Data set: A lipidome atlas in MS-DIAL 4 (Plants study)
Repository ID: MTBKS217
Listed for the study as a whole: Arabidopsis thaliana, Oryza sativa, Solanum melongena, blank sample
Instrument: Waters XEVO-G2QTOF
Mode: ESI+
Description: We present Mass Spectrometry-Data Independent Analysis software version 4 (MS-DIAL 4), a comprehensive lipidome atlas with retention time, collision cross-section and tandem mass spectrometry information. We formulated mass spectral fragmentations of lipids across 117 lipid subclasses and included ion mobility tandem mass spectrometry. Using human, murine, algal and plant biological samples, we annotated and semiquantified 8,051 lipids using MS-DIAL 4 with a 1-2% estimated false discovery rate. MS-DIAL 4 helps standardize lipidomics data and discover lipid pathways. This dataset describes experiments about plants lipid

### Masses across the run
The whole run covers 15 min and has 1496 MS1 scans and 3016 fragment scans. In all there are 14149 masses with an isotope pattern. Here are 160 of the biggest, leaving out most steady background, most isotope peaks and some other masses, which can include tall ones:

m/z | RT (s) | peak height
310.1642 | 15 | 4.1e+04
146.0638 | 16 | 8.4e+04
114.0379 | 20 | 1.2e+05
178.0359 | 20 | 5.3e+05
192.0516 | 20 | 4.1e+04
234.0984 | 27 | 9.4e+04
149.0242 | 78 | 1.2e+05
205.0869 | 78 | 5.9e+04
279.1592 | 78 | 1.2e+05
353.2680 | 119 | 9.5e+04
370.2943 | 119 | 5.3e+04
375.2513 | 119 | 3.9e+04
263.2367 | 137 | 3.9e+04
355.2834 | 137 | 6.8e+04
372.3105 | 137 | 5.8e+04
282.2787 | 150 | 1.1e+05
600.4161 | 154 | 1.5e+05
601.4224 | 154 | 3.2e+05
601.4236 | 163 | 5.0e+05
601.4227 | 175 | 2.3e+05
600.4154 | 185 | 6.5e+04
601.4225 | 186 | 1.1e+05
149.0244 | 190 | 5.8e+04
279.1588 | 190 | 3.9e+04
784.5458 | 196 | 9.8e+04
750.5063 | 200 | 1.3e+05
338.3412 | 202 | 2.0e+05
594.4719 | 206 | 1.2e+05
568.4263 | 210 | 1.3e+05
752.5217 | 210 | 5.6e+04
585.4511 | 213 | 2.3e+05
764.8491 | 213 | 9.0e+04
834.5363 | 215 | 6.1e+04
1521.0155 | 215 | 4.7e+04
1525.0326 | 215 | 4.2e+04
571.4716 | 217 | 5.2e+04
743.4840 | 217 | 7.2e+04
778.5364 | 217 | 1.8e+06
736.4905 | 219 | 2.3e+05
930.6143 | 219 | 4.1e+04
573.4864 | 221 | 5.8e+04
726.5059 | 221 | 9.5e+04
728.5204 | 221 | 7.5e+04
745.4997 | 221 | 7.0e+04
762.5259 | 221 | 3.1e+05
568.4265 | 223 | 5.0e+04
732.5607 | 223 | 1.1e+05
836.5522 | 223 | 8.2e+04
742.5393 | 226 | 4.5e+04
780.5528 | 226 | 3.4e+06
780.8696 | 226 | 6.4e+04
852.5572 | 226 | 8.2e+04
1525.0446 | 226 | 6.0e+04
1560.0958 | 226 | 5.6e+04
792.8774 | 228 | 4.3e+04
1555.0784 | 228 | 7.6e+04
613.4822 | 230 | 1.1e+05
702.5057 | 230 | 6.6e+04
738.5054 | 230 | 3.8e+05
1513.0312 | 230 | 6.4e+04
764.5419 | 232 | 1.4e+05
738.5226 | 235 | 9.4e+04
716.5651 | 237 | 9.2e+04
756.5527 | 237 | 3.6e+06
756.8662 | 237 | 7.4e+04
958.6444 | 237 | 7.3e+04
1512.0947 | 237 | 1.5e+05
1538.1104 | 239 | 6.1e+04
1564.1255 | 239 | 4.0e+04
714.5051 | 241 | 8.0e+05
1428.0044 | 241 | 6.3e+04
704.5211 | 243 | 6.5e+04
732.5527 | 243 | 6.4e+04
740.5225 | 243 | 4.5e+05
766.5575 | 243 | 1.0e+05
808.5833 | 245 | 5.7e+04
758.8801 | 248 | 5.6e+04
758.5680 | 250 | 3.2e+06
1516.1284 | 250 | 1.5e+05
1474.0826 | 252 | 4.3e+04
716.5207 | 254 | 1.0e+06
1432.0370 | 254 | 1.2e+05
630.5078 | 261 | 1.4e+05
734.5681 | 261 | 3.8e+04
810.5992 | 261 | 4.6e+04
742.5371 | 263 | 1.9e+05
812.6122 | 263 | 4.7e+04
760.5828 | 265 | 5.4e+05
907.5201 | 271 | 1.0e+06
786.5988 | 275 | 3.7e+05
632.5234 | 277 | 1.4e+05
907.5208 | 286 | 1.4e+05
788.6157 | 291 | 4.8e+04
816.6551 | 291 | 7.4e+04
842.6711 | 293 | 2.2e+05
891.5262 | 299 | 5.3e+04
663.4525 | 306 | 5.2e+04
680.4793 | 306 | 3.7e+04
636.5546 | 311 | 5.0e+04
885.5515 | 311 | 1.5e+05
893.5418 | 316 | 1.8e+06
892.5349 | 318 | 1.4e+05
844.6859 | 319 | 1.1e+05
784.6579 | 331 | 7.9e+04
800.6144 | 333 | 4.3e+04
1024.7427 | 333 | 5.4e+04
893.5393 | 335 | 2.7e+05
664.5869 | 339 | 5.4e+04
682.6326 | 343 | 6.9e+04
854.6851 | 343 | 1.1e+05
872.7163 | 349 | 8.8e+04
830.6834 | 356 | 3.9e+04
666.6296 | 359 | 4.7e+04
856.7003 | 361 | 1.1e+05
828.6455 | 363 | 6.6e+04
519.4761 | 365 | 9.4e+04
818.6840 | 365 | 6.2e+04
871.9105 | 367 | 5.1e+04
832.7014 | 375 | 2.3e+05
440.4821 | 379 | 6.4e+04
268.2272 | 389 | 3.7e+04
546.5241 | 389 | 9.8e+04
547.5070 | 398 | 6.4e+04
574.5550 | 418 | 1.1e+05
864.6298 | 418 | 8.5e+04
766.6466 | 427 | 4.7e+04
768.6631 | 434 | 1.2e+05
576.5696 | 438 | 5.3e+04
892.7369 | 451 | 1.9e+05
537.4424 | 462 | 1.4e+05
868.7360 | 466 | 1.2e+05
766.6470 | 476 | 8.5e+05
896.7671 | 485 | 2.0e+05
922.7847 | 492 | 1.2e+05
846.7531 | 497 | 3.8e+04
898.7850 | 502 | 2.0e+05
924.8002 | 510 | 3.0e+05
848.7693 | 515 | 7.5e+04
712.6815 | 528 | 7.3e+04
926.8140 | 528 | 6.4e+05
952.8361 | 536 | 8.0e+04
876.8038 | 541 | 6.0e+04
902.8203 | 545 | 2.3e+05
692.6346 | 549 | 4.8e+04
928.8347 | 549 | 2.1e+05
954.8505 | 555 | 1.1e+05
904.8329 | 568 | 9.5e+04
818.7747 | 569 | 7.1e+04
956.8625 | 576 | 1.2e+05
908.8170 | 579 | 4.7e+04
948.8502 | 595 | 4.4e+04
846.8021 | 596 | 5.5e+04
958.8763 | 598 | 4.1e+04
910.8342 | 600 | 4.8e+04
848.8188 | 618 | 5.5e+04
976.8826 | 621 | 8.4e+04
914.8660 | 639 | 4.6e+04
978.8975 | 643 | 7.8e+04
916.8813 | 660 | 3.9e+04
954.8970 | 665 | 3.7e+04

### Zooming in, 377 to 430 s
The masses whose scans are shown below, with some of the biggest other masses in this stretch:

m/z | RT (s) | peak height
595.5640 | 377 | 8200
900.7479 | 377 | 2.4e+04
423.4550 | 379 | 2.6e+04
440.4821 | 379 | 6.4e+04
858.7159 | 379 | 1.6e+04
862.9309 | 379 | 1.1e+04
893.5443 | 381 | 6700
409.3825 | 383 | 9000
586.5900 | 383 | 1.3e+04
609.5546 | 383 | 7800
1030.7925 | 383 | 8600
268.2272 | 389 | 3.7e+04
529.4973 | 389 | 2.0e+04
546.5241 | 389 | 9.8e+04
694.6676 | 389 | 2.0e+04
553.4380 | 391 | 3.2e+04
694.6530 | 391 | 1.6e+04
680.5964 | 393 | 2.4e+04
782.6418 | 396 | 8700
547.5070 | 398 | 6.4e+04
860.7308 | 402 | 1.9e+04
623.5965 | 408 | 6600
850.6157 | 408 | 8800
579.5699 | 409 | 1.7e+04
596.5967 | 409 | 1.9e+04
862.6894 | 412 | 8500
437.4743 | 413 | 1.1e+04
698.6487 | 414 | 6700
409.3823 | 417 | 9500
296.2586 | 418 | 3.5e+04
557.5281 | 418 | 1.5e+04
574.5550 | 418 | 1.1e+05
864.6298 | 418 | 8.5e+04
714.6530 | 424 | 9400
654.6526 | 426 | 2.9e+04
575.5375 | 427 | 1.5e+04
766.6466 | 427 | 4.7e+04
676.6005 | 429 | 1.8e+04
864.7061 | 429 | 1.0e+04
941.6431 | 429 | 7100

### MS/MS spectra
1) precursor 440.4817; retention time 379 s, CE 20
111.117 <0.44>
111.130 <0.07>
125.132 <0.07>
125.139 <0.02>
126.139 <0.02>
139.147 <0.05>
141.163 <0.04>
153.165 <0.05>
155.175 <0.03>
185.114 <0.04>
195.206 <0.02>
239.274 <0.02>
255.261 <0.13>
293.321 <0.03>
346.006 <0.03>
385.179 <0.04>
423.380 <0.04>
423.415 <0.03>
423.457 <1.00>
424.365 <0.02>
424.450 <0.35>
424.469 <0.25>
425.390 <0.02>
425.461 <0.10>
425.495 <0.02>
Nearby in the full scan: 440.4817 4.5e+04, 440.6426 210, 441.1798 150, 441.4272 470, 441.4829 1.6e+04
Composition C29H62NO+; not identified further. A better scan would help confirm this.
Assigned peaks: 111.117 C8H15+ | 153.165 C11H21+ | 423.457 C29H59O+ (loss of NH3) | 424.450 C28H58NO+ (loss of CH4)

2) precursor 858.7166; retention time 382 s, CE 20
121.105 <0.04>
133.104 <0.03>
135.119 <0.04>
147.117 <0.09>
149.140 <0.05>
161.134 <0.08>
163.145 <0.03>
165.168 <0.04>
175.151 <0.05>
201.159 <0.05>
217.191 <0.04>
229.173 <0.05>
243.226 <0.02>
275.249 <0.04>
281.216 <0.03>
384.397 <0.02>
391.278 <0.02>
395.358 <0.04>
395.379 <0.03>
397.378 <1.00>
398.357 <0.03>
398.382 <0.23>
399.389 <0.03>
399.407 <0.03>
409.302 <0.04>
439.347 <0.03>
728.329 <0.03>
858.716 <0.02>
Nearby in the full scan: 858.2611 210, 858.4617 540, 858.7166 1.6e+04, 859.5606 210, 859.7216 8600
Composition C53H96NO7+; not identified further. Some main peaks are unassigned, so the spectrum may be mixed.

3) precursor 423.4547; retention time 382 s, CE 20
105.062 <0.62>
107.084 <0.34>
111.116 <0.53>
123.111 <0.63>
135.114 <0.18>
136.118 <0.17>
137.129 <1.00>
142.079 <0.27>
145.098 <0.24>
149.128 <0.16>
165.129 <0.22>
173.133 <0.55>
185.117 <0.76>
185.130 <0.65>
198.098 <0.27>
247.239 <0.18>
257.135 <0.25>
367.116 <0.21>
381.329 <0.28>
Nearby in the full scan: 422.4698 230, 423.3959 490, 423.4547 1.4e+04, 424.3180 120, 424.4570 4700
Comes out with scan 1, and the two masses fit one molecule, C29H58O, as [M+NH4]+ there and [M+H]+ here. So this ion is probably C29H59O+.

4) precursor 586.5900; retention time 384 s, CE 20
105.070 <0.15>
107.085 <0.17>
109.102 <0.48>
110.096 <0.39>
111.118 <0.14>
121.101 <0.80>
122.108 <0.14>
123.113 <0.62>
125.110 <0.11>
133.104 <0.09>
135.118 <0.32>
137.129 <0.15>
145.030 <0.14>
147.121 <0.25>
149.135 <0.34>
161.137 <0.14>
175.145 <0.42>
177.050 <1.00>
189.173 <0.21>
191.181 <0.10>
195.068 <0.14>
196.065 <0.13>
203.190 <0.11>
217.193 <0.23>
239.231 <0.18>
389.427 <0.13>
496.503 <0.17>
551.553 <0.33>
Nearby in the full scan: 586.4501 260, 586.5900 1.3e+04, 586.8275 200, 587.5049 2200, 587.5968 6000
Small ions: 111.118 C8H15+, 110.096 C7H12N+, 109.102 C8H13+, 105.070 C8H9+. No formula scored well. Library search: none.

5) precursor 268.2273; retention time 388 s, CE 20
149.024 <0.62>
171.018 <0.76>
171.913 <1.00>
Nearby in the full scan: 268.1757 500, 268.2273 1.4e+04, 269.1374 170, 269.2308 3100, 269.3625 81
Best ion formula, uncertain: C16H30NO2+. Some main peaks are unassigned, so the spectrum may be mixed.

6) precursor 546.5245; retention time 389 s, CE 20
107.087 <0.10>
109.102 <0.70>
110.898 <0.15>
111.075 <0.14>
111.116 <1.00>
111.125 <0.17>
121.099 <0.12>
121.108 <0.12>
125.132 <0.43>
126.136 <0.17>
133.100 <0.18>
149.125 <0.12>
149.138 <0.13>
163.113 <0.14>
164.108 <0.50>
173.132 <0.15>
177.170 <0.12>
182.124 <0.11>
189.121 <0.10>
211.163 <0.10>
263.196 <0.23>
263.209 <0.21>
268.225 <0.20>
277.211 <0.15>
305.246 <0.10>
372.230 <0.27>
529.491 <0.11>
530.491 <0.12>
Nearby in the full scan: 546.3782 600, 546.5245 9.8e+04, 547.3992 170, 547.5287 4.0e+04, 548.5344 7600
Tentative formulas, best first: C36H68NO2+, score 0.59. If C36H68NO2+: assigned ions: 164.108 C10H14NO+, 163.113 C11H15O+, 125.132 C9H17+, 111.116 C8H15+, 109.102 C8H13+, 107.087 C8H11+. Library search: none.

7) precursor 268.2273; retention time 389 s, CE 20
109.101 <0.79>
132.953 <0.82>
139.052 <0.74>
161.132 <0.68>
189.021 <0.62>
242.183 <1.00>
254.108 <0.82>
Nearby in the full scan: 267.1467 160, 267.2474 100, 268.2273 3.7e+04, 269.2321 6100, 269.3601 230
Best ion formula, uncertain: C16H30NO2+. Some main peaks are unassigned, so the spectrum may be mixed.

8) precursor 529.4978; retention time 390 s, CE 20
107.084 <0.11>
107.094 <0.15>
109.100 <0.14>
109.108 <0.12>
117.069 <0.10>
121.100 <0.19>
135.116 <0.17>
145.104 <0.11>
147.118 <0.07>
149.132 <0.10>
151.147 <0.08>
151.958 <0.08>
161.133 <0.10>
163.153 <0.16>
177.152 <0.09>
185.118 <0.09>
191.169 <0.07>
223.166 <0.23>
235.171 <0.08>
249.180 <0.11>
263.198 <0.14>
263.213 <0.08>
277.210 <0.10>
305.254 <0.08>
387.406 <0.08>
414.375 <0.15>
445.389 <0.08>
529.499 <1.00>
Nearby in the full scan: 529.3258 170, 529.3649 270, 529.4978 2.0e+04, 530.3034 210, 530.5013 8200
Small ions: 161.133 C12H17+, 147.118 C11H15+. No formula scored well. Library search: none.

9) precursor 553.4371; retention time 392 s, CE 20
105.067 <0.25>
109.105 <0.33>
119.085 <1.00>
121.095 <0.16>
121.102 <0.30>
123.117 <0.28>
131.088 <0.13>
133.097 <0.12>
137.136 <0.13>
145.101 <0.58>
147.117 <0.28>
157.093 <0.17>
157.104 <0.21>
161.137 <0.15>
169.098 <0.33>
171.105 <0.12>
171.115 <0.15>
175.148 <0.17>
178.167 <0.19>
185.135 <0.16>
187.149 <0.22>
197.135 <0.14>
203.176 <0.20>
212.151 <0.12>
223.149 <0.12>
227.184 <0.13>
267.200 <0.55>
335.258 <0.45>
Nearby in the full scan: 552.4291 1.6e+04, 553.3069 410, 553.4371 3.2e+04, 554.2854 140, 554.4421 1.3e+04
Best ion formula, uncertain: C40H57O+. A better scan would help confirm this. Some main peaks are unassigned, so the spectrum may be mixed.

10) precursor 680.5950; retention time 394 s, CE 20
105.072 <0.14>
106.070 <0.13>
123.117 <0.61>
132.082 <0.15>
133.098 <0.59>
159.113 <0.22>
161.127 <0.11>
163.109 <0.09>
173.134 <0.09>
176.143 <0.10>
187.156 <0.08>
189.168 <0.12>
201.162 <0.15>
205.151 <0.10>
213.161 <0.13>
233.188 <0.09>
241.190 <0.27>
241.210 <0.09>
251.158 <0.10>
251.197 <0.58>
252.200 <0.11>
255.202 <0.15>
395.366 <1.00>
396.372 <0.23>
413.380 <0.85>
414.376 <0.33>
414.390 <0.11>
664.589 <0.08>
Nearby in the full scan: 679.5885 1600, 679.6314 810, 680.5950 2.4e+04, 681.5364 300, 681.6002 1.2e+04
Small ions: 173.134 C13H17+, 132.082 C9H10N+, 123.117 C9H15+. No formula scored well. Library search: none.

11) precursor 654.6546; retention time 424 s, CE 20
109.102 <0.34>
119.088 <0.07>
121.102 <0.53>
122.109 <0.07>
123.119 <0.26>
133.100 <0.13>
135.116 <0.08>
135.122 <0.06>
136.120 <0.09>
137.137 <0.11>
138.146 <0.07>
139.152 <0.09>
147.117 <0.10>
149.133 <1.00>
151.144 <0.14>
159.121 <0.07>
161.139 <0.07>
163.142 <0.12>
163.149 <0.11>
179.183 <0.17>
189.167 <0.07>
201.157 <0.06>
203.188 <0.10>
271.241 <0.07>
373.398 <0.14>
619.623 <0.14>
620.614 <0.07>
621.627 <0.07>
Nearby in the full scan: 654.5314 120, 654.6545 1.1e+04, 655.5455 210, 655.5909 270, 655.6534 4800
Best ion formula, uncertain: C45H84NO+.
Assigned peaks: 109.102 C8H13+ | 147.117 C11H15+ | 149.133 C11H17+ | 163.149 C12H19+ | 619.623 C45H79+ (loss of H2O + NH3) | 620.614 C44H78N+

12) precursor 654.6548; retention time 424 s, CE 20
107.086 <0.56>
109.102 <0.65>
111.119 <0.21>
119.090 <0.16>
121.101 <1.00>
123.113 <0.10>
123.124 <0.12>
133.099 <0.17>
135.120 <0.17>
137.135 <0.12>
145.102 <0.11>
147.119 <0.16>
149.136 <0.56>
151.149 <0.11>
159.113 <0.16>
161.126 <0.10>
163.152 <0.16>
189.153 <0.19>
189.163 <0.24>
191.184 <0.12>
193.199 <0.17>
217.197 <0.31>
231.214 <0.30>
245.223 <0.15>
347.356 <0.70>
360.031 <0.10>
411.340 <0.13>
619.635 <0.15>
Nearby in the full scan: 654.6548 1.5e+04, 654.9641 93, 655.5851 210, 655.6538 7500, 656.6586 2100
Tentative formulas, best first: C45H84NO+, score 0.72. Top candidate: [M+NH4]+ of C45H80O. If C45H84NO+: assigned ions: 217.197 C16H25+, 151.149 C11H19+, 145.102 C11H13+, 109.102 C8H13+, 107.086 C8H11+. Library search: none.

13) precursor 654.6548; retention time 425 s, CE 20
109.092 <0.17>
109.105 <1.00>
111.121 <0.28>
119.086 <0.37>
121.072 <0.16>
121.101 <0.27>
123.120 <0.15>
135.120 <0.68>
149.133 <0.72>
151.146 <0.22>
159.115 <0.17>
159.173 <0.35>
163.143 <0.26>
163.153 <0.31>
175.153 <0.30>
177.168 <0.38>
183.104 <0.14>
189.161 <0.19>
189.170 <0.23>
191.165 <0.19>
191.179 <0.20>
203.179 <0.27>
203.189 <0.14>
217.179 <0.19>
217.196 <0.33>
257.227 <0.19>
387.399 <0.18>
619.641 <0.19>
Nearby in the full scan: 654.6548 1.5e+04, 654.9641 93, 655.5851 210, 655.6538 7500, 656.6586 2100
Small ions: 149.133 C11H17+, 119.086 C9H11+. No formula scored well. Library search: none.

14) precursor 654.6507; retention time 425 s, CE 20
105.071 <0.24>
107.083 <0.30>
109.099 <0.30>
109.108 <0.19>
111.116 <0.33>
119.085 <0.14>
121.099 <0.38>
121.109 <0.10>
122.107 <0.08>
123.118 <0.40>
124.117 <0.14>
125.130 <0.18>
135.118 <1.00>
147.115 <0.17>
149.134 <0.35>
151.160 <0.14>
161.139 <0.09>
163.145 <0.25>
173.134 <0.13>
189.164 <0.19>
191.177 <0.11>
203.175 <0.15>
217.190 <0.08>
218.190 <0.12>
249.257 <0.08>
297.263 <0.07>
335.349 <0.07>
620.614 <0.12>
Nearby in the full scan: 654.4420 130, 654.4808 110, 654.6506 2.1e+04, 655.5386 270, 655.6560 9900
Small ions: 173.134 C13H17+, 123.118 C9H15+, 111.116 C8H15+, 105.071 C8H9+. No formula scored well. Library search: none.

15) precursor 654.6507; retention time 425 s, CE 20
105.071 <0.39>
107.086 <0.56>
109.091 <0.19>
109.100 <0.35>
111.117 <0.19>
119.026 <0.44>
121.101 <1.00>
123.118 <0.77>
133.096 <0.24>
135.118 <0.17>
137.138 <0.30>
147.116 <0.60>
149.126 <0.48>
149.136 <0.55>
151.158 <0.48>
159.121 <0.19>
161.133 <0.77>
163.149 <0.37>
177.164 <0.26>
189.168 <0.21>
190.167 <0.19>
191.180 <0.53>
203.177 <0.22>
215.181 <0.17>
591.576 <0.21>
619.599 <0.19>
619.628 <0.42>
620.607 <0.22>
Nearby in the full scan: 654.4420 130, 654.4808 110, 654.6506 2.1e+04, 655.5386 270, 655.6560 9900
Small ions: 163.149 C12H19+, 161.133 C12H17+, 123.118 C9H15+, 111.117 C8H15+, 107.086 C8H11+, 105.071 C8H9+. Tentative formulas, best first: C45H84NO+, score 0.32. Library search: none.

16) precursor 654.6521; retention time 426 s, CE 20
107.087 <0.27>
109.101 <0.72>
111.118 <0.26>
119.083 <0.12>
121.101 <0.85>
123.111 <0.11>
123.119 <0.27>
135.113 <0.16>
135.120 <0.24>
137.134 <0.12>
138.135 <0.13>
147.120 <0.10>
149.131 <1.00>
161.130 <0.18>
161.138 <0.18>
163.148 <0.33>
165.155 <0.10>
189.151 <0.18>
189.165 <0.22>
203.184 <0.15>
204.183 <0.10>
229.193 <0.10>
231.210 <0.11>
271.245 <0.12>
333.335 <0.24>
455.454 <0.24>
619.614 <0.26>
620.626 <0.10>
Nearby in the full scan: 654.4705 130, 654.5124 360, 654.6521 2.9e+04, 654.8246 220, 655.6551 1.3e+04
Small ions: 137.134 C10H17+, 111.118 C8H15+, 109.101 C8H13+, 107.087 C8H11+. No formula scored well. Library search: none.

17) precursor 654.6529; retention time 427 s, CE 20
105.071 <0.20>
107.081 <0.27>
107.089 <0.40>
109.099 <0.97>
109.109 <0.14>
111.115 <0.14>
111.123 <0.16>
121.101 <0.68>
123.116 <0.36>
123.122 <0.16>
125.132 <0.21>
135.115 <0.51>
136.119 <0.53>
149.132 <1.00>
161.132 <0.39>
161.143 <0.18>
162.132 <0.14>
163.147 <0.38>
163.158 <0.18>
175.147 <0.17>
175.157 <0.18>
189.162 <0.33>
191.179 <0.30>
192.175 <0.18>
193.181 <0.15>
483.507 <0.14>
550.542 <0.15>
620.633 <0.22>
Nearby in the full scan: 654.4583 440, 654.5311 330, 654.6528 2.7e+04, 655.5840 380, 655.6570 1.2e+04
Small ions: 107.081 C3H11N2O2+, 105.071 C8H9+. No formula scored well. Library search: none.

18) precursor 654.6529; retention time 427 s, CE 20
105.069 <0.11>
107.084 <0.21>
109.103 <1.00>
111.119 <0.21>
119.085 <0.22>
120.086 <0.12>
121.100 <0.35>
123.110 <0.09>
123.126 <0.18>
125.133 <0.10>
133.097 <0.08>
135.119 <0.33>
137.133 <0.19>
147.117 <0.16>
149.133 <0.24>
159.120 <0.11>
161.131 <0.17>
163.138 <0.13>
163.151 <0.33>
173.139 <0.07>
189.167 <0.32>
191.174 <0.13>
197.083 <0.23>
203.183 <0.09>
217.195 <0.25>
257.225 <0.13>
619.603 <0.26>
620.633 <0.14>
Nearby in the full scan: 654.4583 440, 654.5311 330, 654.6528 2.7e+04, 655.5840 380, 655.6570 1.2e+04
Small ions: 173.139 C7H17N4O+, 149.133 C11H17+, 147.117 C11H15+, 137.133 C10H17+, 133.097 C5H13N2O2+, 125.133 C9H17+. No formula scored well. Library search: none.

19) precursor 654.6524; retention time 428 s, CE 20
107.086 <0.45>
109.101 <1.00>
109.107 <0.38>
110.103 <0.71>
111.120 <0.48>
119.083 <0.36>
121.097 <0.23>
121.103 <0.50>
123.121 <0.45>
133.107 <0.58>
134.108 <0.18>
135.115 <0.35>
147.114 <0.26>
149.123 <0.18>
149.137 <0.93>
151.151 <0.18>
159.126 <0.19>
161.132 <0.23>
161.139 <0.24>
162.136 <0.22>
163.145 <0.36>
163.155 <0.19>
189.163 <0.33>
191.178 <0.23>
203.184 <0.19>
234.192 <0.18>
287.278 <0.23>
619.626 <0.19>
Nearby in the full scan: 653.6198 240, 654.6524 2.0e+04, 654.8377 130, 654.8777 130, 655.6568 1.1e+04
Small ions: 161.139 C6H17N4O+, 109.101 C8H13+, 107.086 C8H11+. No formula scored well. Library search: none.

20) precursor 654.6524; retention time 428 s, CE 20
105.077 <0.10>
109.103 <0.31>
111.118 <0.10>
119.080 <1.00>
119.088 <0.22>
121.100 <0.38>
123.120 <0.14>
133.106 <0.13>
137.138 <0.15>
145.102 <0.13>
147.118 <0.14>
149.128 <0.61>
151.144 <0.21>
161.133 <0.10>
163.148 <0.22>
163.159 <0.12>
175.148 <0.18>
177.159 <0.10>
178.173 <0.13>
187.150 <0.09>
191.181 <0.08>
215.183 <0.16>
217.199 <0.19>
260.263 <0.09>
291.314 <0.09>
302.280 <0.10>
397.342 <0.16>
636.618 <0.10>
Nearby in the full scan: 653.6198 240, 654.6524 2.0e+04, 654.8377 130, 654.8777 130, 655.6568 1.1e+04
Small ions: 163.148 C12H19+, 161.133 C12H17+, 147.118 C11H15+, 145.102 C11H13+, 111.118 C8H15+. No formula scored well. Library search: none.

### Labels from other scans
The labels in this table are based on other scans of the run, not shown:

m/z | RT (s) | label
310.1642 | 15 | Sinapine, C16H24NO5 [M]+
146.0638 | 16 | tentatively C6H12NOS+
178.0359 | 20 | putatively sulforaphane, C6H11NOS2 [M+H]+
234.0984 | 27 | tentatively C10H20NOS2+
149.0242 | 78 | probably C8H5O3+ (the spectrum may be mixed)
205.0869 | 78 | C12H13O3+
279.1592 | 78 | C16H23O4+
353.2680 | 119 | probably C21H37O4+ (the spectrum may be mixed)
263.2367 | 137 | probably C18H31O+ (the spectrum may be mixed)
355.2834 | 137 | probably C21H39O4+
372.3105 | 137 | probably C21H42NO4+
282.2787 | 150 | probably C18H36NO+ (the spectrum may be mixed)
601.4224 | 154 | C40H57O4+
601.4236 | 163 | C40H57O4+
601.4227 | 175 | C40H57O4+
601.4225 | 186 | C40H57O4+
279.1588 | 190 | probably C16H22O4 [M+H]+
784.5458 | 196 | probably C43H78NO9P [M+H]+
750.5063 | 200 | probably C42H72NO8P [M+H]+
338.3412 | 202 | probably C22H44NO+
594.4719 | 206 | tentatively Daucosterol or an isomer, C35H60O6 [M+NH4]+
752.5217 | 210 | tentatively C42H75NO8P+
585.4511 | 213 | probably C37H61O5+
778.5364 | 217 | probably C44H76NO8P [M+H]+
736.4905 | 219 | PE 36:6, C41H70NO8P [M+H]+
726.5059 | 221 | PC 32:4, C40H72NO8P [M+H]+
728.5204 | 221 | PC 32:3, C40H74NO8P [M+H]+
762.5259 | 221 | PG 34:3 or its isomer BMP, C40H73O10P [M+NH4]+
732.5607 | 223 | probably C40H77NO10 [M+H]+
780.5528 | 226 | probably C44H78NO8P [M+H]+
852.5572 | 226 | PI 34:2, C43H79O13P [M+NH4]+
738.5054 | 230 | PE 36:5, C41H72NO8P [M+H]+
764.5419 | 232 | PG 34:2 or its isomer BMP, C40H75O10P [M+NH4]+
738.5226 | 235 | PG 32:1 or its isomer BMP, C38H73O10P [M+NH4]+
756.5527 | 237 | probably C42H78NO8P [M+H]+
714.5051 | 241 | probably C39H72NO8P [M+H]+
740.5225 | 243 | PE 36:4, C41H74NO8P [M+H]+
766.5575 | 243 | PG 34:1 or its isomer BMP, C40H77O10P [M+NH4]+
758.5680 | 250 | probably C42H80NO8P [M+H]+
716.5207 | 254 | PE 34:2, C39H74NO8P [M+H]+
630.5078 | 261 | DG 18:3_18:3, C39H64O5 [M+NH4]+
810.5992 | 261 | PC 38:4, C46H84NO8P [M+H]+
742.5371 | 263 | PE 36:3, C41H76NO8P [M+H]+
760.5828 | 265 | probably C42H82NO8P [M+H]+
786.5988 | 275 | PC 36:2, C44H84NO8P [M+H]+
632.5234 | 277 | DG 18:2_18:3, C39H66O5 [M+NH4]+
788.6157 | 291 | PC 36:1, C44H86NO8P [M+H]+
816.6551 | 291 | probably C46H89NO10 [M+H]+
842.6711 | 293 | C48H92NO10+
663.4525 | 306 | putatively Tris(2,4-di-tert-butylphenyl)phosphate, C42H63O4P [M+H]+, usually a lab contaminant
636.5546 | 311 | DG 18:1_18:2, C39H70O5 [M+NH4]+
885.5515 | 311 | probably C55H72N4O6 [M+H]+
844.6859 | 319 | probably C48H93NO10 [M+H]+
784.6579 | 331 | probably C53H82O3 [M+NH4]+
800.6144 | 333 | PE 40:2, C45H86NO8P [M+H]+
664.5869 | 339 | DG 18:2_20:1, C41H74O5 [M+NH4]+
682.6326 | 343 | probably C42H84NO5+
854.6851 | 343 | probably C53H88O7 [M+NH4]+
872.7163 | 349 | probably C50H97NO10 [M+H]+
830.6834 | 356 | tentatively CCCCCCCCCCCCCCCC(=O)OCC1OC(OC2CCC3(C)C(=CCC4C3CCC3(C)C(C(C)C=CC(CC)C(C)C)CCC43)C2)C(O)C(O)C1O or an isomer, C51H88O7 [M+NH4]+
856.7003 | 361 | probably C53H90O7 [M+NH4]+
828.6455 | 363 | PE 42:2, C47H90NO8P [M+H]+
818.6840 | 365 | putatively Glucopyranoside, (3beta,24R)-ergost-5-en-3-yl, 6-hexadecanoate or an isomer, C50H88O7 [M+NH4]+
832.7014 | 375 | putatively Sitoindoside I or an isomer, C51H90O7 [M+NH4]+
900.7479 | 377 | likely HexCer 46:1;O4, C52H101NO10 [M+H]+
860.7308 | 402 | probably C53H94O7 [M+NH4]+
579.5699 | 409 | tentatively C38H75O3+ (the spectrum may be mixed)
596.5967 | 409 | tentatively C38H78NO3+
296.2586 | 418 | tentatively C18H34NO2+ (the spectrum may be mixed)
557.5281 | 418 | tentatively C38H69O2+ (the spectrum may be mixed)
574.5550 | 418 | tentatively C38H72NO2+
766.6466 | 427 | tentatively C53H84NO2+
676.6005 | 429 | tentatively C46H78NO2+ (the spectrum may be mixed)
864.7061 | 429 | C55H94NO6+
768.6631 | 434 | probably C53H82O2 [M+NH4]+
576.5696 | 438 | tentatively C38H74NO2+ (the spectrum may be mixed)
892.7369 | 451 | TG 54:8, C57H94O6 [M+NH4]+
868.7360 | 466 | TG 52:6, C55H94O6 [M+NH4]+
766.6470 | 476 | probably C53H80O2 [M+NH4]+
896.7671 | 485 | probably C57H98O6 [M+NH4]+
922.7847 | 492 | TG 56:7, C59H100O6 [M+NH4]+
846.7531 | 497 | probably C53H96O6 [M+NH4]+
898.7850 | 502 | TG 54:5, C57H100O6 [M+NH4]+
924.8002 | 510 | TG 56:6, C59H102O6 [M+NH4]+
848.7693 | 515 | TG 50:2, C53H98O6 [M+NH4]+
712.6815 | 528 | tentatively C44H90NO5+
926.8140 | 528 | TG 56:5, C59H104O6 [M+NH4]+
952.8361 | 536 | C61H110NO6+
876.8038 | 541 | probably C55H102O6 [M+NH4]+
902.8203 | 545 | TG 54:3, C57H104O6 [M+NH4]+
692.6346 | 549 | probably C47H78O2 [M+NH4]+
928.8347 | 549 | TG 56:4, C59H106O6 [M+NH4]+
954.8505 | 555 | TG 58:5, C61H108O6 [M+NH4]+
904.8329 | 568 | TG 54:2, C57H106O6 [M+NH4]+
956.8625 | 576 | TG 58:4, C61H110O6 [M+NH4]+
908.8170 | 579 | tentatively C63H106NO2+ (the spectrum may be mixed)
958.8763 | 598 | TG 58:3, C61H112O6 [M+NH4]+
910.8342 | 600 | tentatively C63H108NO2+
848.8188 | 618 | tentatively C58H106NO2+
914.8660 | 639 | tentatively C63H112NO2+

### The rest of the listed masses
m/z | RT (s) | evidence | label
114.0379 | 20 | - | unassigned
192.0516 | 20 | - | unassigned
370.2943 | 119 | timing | probably [M+NH4]+ of the molecule that gives 353.2680 (C21H36O4)
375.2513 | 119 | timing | probably [M+Na]+ of the molecule that gives 353.2680 (C21H36O4)
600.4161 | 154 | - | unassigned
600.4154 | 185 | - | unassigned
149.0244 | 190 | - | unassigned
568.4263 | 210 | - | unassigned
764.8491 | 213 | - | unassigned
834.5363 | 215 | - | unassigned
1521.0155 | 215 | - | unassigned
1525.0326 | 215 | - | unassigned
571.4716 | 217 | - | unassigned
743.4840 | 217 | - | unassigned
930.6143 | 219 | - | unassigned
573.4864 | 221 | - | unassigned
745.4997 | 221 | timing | probably [M+H]+ of the molecule that gives 762.5259 (PG 34:3 or its isomer BMP)
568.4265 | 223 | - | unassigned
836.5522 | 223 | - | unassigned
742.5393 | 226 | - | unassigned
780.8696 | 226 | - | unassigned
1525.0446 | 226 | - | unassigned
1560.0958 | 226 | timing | probably [2M+H]+ of the molecule that gives 780.5528 (C44H78NO8P)
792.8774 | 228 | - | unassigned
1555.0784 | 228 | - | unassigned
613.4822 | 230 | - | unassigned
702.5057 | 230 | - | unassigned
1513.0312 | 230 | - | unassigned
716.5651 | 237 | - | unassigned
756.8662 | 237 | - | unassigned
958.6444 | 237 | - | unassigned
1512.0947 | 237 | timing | probably [2M+H]+ of the molecule that gives 756.5527 (C42H78NO8P)
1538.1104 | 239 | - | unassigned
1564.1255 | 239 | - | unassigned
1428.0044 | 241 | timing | probably [2M+H]+ of the molecule that gives 714.5051 (C39H72NO8P)
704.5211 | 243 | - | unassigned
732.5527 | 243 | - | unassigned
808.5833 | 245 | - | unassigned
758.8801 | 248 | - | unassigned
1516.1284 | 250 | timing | probably [2M+H]+ of the molecule that gives 758.5680 (C42H80NO8P)
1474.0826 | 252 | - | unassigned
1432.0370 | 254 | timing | probably [2M+H]+ of the molecule that gives 716.5207 (PE 34:2)
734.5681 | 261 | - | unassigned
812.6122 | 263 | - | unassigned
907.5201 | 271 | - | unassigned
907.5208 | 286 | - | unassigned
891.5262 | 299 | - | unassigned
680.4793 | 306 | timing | probably [M+NH4]+ of the molecule that gives 663.4525 (putatively Tris(2,4-di-tert-butylphenyl)phosphate), usually a lab contaminant
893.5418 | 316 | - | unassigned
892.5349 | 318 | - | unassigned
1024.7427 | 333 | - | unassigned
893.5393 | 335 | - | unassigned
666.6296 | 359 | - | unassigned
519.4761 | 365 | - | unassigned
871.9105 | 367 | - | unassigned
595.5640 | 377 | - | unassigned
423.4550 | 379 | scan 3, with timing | probably [M+H]+ of the molecule that gives 440.4821 (C29H58O)
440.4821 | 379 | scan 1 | probably C29H62NO+, which with 423.4550 and 862.9309 fits [M+NH4]+ of C29H58O
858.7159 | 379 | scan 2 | probably C53H96NO7+ (the spectrum may be mixed)
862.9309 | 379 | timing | probably [2M+NH4]+ of the molecule that gives 440.4821 (C29H58O)
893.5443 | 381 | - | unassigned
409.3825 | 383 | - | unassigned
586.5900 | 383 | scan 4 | unassigned
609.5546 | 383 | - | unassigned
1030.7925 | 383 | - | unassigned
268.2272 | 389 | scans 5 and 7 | tentatively C16H30NO2+ (the spectrum may be mixed)
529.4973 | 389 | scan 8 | unassigned
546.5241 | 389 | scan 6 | unassigned
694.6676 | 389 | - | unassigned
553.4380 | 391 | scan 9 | tentatively C40H57O+ (the spectrum may be mixed)
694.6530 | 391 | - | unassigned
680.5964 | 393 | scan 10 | unassigned
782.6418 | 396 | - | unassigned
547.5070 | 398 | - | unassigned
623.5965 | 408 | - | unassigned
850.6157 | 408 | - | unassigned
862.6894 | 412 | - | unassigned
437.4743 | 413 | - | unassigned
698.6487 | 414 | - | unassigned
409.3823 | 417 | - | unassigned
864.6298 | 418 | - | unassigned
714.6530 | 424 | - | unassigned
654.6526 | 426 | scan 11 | tentatively C45H84NO+
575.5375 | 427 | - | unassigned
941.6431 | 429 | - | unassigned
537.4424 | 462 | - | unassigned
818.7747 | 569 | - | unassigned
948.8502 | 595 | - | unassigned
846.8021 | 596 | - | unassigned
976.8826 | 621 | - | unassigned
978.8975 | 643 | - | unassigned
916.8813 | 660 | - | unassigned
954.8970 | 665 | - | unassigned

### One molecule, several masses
- At 119 s, 3 masses probably come from one molecule, C21H36O4: 353.2680 [M+H]+, 375.2513 [M+Na]+ and 370.2943 [M+NH4]+.
- At 221 s, 2 masses probably come from one molecule, PG 34:3 or its isomer BMP (C40H73O10P): 762.5259 [M+NH4]+ and 745.4997 [M+H]+.
- At 226 s, 2 masses probably come from one molecule, C44H78NO8P: 780.5528 [M+H]+ and 1560.0958 [2M+H]+.
- At 237 s, 2 masses probably come from one molecule, C42H78NO8P: 756.5527 [M+H]+ and 1512.0947 [2M+H]+.
- At 241 s, 2 masses probably come from one molecule, C39H72NO8P: 714.5051 [M+H]+ and 1428.0044 [2M+H]+.
- At 250 s, 2 masses probably come from one molecule, C42H80NO8P: 758.5680 [M+H]+ and 1516.1284 [2M+H]+.
- At 254 s, 2 masses probably come from one molecule, PE 34:2 (C39H74NO8P): 716.5207 [M+H]+ and 1432.0370 [2M+H]+.
- At 306 s, 2 masses probably come from one molecule, putatively Tris(2,4-di-tert-butylphenyl)phosphate (C42H63O4P), usually a lab contaminant: 663.4525 [M+H]+ and 680.4793 [M+NH4]+.
- At 379 s, 3 masses probably come from one molecule, C29H58O: 440.4821 [M+NH4]+, 423.4550 [M+H]+ and 862.9309 [2M+NH4]+.